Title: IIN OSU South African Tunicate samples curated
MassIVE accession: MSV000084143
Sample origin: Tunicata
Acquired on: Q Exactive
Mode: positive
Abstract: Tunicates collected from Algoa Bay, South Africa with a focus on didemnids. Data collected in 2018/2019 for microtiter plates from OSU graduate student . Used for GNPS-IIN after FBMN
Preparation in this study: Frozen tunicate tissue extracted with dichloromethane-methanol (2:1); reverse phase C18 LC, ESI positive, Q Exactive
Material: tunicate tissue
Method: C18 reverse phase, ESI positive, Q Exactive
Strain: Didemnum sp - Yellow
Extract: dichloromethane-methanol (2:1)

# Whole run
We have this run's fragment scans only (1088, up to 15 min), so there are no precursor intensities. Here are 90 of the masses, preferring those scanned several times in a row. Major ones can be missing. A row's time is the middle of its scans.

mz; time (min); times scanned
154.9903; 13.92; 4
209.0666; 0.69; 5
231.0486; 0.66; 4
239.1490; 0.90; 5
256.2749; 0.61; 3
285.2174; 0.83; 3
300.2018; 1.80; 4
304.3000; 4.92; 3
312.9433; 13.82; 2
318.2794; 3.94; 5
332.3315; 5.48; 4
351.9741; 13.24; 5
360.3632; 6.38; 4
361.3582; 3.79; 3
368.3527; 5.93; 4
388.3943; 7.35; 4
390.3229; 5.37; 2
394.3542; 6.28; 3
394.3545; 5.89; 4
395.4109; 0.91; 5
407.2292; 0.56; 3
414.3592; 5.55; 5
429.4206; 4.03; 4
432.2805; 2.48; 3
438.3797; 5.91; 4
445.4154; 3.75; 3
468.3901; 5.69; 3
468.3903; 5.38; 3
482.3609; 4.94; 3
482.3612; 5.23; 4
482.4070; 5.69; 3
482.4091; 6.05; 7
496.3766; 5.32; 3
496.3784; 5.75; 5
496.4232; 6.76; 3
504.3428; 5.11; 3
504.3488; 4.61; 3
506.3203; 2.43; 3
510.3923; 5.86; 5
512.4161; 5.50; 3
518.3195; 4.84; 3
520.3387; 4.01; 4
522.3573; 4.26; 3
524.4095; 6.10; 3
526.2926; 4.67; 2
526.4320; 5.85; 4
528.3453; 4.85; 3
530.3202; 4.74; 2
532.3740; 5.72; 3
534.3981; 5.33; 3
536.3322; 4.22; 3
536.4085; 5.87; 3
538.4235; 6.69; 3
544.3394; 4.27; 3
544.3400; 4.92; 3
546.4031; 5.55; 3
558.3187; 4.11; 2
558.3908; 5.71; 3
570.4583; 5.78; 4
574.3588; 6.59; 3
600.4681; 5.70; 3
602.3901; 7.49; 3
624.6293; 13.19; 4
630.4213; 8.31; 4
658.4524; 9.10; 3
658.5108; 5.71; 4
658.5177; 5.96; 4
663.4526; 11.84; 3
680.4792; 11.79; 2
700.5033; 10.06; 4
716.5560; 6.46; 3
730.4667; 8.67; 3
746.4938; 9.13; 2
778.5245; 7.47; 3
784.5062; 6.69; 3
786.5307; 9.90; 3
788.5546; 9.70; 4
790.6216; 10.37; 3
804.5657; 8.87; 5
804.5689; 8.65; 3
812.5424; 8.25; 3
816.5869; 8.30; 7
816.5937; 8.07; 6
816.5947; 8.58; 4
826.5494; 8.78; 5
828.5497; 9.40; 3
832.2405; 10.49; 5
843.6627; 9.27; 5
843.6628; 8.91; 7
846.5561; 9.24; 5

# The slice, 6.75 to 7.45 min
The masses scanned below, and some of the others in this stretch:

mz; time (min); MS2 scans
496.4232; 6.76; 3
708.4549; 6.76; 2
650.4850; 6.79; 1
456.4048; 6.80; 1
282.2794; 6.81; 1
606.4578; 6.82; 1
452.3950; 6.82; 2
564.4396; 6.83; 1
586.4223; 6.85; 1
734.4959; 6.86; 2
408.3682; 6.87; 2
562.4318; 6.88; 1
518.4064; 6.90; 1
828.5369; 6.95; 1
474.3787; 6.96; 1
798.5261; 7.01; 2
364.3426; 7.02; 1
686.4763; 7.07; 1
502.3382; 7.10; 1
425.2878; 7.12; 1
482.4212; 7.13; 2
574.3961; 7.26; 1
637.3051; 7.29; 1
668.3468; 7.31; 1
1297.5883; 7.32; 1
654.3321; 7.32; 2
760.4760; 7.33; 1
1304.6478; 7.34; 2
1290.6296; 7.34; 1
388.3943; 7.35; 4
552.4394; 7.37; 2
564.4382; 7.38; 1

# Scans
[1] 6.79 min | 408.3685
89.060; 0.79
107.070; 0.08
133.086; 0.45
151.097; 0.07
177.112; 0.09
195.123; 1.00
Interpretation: Assigned product ions: 195.123 C8H19O5+, 151.097 C6H15O4+, 107.070 C4H11O3+. Tentatively 2-[2-[2-(2-tetradecoxyethoxy)ethoxy]ethoxy]ethanol, CCCCCCCCCCCCCCOCCOCCOCCOCCO or a related isomer (C22H46O5, [M+NH4]+).

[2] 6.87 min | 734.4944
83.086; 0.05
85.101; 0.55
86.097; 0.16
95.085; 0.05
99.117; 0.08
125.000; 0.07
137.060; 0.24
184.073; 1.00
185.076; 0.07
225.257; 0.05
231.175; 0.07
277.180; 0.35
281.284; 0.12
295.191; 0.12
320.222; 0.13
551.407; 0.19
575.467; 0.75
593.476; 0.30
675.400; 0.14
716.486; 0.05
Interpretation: Fragments: 575.467 C36H63O5+, 85.101 C6H13+. Best ion formula, uncertain: C38H73NO10P+.

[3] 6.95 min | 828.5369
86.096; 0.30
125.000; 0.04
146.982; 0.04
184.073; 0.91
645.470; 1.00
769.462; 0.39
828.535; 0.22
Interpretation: Ion C44H79NO11P+, likely [M+H]+ of C44H78NO11P; structure open. This scan alone may not settle the call.
Structure candidates for C44H78NO11P [M+H]+, most likely first: CCCCCC=CCC1C(=CC2OC2CCCC(=O)OC(COC(=O)CCCCCCCCCCCCCCC)COP(=O)([O-])OCC[N+](C)(C)C)C(=O)CC1O 0.30 | CCCCCCC=CCCCCCCCC(=O)OCC(COP(=O)([O-])OCC[N+](C)(C)C)OC(=O)CCCC=CCC1C(O)CC(=O)C1C=CC(O)CCCCC 0.03 | CCCCCCC=CCCCCCCCC(=O)OC(COC(=O)CCCC=CCC1C(O)CC(=O)C1C=CC(O)CCCCC)COP(=O)([O-])OCC[N+](C)(C)C 0.03 | other 0.64

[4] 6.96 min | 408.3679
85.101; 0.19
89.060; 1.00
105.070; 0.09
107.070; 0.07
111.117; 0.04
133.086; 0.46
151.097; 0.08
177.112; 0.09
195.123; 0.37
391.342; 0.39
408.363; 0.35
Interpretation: Fragments: 391.342 C22H47O5+, 195.123 C8H19O5+. Tentatively 2-[2-[2-(2-tetradecoxyethoxy)ethoxy]ethoxy]ethanol, CCCCCCCCCCCCCCOCCOCCOCCOCCO or a related isomer (C22H46O5, [M+NH4]+).

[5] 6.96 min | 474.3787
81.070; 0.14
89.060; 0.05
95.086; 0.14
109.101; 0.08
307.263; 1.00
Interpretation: Assigned product ions: 109.101 C8H13+, 95.086 C7H11+, 81.070 C6H9+. Ion C26H52NO6+, likely [M+NH4]+ of C26H48O6; structure open. Much of the strong signal is not assigned to this ion.

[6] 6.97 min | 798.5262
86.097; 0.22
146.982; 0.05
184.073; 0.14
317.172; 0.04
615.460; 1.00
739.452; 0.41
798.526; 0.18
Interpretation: Fragment formulas: 739.452 C38H69NaO10P+, 146.982 C2H5NaO4P+, 86.097 C5H12N+. Best ion formula, uncertain: C41H78NNaO10P+.

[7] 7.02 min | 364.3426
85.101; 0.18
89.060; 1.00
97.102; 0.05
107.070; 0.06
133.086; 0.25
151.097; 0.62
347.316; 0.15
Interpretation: Assigned product ions: 347.316 C20H43O4+, 151.097 C6H15O4+, 107.070 C4H11O3+, 85.101 C6H13+. Tentatively 2-[2-(2-tetradecoxyethoxy)ethoxy]ethanol, CCCCCCCCCCCCCCOCCOCCOCCO or a related isomer (C20H42O4, [M+NH4]+).

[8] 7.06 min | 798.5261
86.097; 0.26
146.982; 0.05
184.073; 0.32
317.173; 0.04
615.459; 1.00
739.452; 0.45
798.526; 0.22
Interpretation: Assigned product ions: 739.452 C38H69NaO10P+, 146.982 C2H5NaO4P+, 86.097 C5H12N+. Best ion formula, uncertain: C41H78NNaO10P+.

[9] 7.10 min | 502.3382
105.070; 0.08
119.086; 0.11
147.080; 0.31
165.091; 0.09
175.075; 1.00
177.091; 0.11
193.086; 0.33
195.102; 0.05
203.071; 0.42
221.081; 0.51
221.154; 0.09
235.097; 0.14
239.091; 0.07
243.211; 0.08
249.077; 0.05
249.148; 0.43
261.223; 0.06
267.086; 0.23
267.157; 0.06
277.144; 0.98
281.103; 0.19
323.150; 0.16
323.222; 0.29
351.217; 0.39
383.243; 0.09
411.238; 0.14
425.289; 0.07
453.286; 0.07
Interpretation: By mass alone: 119.086 C9H11+, 105.070 C8H9+.

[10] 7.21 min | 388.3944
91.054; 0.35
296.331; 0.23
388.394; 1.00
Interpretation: Peaks explained: 296.331 C20H42N+, 91.054 C7H7+. Tentatively N-Benzyldimethylstearyl ammonium, CCCCCCCCCCCCCCCCCC[N+](C)(C)Cc1ccccc1 or a related isomer (C27H50N, [M]+).

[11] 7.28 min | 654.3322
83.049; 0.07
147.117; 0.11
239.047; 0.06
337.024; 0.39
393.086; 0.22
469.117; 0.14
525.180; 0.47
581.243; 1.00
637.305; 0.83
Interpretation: Peaks explained: 637.305 C33H51O8P2+, 581.243 C29H43O8P2+, 525.180 C25H35O8P2+. Tentatively CC(C)(C)c1ccc(OP2(=O)OCC3(CO2)COP(=O)(Oc2ccc(C(C)(C)C)cc2C(C)(C)C)OC3)c(C(C)(C)C)c1 (C33H50O8P2, [M+NH4]+).
Structure candidates for C33H50O8P2 [M+NH4]+, most likely first: CC(C)(C)c1ccc(OP2(=O)OCC3(CO2)COP(=O)(Oc2ccc(C(C)(C)C)cc2C(C)(C)C)OC3)c(C(C)(C)C)c1 0.66 | other 0.34

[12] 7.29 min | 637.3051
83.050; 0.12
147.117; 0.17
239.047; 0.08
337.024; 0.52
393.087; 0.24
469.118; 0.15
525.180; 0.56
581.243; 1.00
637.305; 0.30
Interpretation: Appears at about the same time as scan 11, and together they fit one molecule, C33H50O8P2, as [M+NH4]+ there and [M+H]+ here. That would make the ion C33H51O8P2+.

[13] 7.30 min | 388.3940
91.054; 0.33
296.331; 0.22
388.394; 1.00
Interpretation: Peaks explained: 296.331 C20H42N+, 91.054 C7H7+. [M]+ of C27H50N: N-Benzyldimethylstearyl ammonium, CCCCCCCCCCCCCCCCCC[N+](C)(C)Cc1ccccc1, or an isomer much like it.

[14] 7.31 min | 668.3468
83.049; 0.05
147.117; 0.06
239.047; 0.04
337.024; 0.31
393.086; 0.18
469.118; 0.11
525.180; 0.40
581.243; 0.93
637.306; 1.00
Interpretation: Candidate ion formulas, none certain: C34H54NO10S+ 0.48. Neutral losses: CH5N to 637.306. By mass alone: 147.117 C11H15+, 83.049 C5H7O+.

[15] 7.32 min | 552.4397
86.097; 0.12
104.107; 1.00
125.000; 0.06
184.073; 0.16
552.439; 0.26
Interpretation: Peaks explained: 125.000 C2H6O4P+, 104.107 C5H14NO+, 86.097 C5H12N+. Tentatively the lipid LPC O-21:0 (C29H62NO6P, [M+H]+).

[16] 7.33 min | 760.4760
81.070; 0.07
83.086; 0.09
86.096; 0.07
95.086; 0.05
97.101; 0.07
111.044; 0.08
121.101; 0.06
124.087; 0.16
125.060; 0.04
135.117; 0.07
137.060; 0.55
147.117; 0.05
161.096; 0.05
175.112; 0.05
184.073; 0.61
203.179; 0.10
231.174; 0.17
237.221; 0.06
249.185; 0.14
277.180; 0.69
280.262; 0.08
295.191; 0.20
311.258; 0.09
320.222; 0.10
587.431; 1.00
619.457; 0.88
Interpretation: Neutral losses: C2H8NO4P to 619.457. By mass alone: 135.117 C10H15+, 124.087 C6H10N3+, 111.044 C6H7O2+, 97.101 C7H13+, 83.086 C6H11+.

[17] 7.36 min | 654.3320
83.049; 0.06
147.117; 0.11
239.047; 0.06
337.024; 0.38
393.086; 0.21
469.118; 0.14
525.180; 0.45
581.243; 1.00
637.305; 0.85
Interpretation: Peaks explained: 637.305 C33H51O8P2+, 581.243 C29H43O8P2+, 525.180 C25H35O8P2+. Tentatively CC(C)(C)c1ccc(OP2(=O)OCC3(CO2)COP(=O)(Oc2ccc(C(C)(C)C)cc2C(C)(C)C)OC3)c(C(C)(C)C)c1 (C33H50O8P2, [M+NH4]+).
Structure candidates for C33H50O8P2 [M+NH4]+, most likely first: CC(C)(C)c1ccc(OP2(=O)OCC3(CO2)COP(=O)(Oc2ccc(C(C)(C)C)cc2C(C)(C)C)OC3)c(C(C)(C)C)c1 0.66 | other 0.34

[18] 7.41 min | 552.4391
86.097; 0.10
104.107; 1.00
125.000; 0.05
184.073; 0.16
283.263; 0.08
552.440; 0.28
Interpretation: Fragments: 283.263 C18H35O2+, 125.000 C2H6O4P+, 104.107 C5H14NO+, 86.097 C5H12N+. Tentatively the lipid LPC O-21:0 (C29H62NO6P, [M+H]+).

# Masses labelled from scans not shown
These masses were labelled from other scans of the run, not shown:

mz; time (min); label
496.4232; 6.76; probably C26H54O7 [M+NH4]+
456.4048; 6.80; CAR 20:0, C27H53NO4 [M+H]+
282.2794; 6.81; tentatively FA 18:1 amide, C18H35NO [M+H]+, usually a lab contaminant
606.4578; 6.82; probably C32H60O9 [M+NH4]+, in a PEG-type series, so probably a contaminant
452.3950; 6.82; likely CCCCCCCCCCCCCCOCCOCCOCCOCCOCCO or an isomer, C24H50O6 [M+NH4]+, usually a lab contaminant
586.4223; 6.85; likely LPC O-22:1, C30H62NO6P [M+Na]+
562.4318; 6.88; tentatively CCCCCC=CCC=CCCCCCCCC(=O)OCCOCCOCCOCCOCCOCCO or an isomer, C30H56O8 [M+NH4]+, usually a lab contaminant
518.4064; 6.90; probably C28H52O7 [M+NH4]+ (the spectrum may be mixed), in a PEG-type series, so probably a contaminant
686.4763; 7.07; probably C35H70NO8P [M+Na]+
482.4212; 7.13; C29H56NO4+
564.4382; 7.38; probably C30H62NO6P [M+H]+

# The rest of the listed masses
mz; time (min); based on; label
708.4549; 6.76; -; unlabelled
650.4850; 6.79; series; likely an ethoxylated polymer, in a series with steps of C2H4O
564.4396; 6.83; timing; probably [M+H]+ of the molecule that gives 586.4223 (likely LPC O-22:1)
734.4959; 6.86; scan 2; tentatively C38H73NO10P+
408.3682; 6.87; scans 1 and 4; tentatively 2-[2-[2-(2-tetradecoxyethoxy)ethoxy]ethoxy]ethanol or an isomer, C22H46O5 [M+NH4]+, usually a lab contaminant
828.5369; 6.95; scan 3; probably C44H78NO11P [M+H]+
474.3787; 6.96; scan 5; probably C26H48O6 [M+NH4]+ (the spectrum may be mixed), in a PEG-type series, so probably a contaminant
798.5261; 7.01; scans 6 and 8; tentatively C41H78NNaO10P+
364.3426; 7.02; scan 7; tentatively 2-[2-(2-tetradecoxyethoxy)ethoxy]ethanol or an isomer, C20H42O4 [M+NH4]+, usually a lab contaminant
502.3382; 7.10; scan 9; unlabelled
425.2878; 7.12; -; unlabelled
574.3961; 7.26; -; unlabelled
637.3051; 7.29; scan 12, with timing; probably [M+H]+ of the molecule that gives 654.3321 (C33H50O8P2), usually a lab contaminant
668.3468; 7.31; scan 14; unlabelled
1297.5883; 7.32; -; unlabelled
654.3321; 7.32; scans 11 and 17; tentatively CC(C)(C)c1ccc(OP2(=O)OCC3(CO2)COP(=O)(Oc2ccc(C(C)(C)C)cc2C(C)(C)C)OC3)c(C(C)(C)C)c1, C33H50O8P2 [M+NH4]+, usually a lab contaminant
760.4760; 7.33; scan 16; unlabelled
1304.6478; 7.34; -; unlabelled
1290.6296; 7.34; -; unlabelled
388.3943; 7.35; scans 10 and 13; N-Benzyldimethylstearyl ammonium or an isomer, C27H50N [M]+, usually a lab contaminant
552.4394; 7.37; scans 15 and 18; tentatively LPC O-21:0, C29H62NO6P [M+H]+

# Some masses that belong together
- At 6.85 min, 2 masses probably come from one molecule, likely LPC O-22:1 (C30H62NO6P): 586.4223 [M+Na]+ and 564.4396 [M+H]+.
- At 7.32 min, 2 masses probably come from one molecule, tentatively CC(C)(C)c1ccc(OP2(=O)OCC3(CO2)COP(=O)(Oc2ccc(C(C)(C)C)cc2C(C)(C)C)OC3)c(C(C)(C)C)c1 (C33H50O8P2), usually a lab contaminant: 654.3321 [M+NH4]+ and 637.3051 [M+H]+.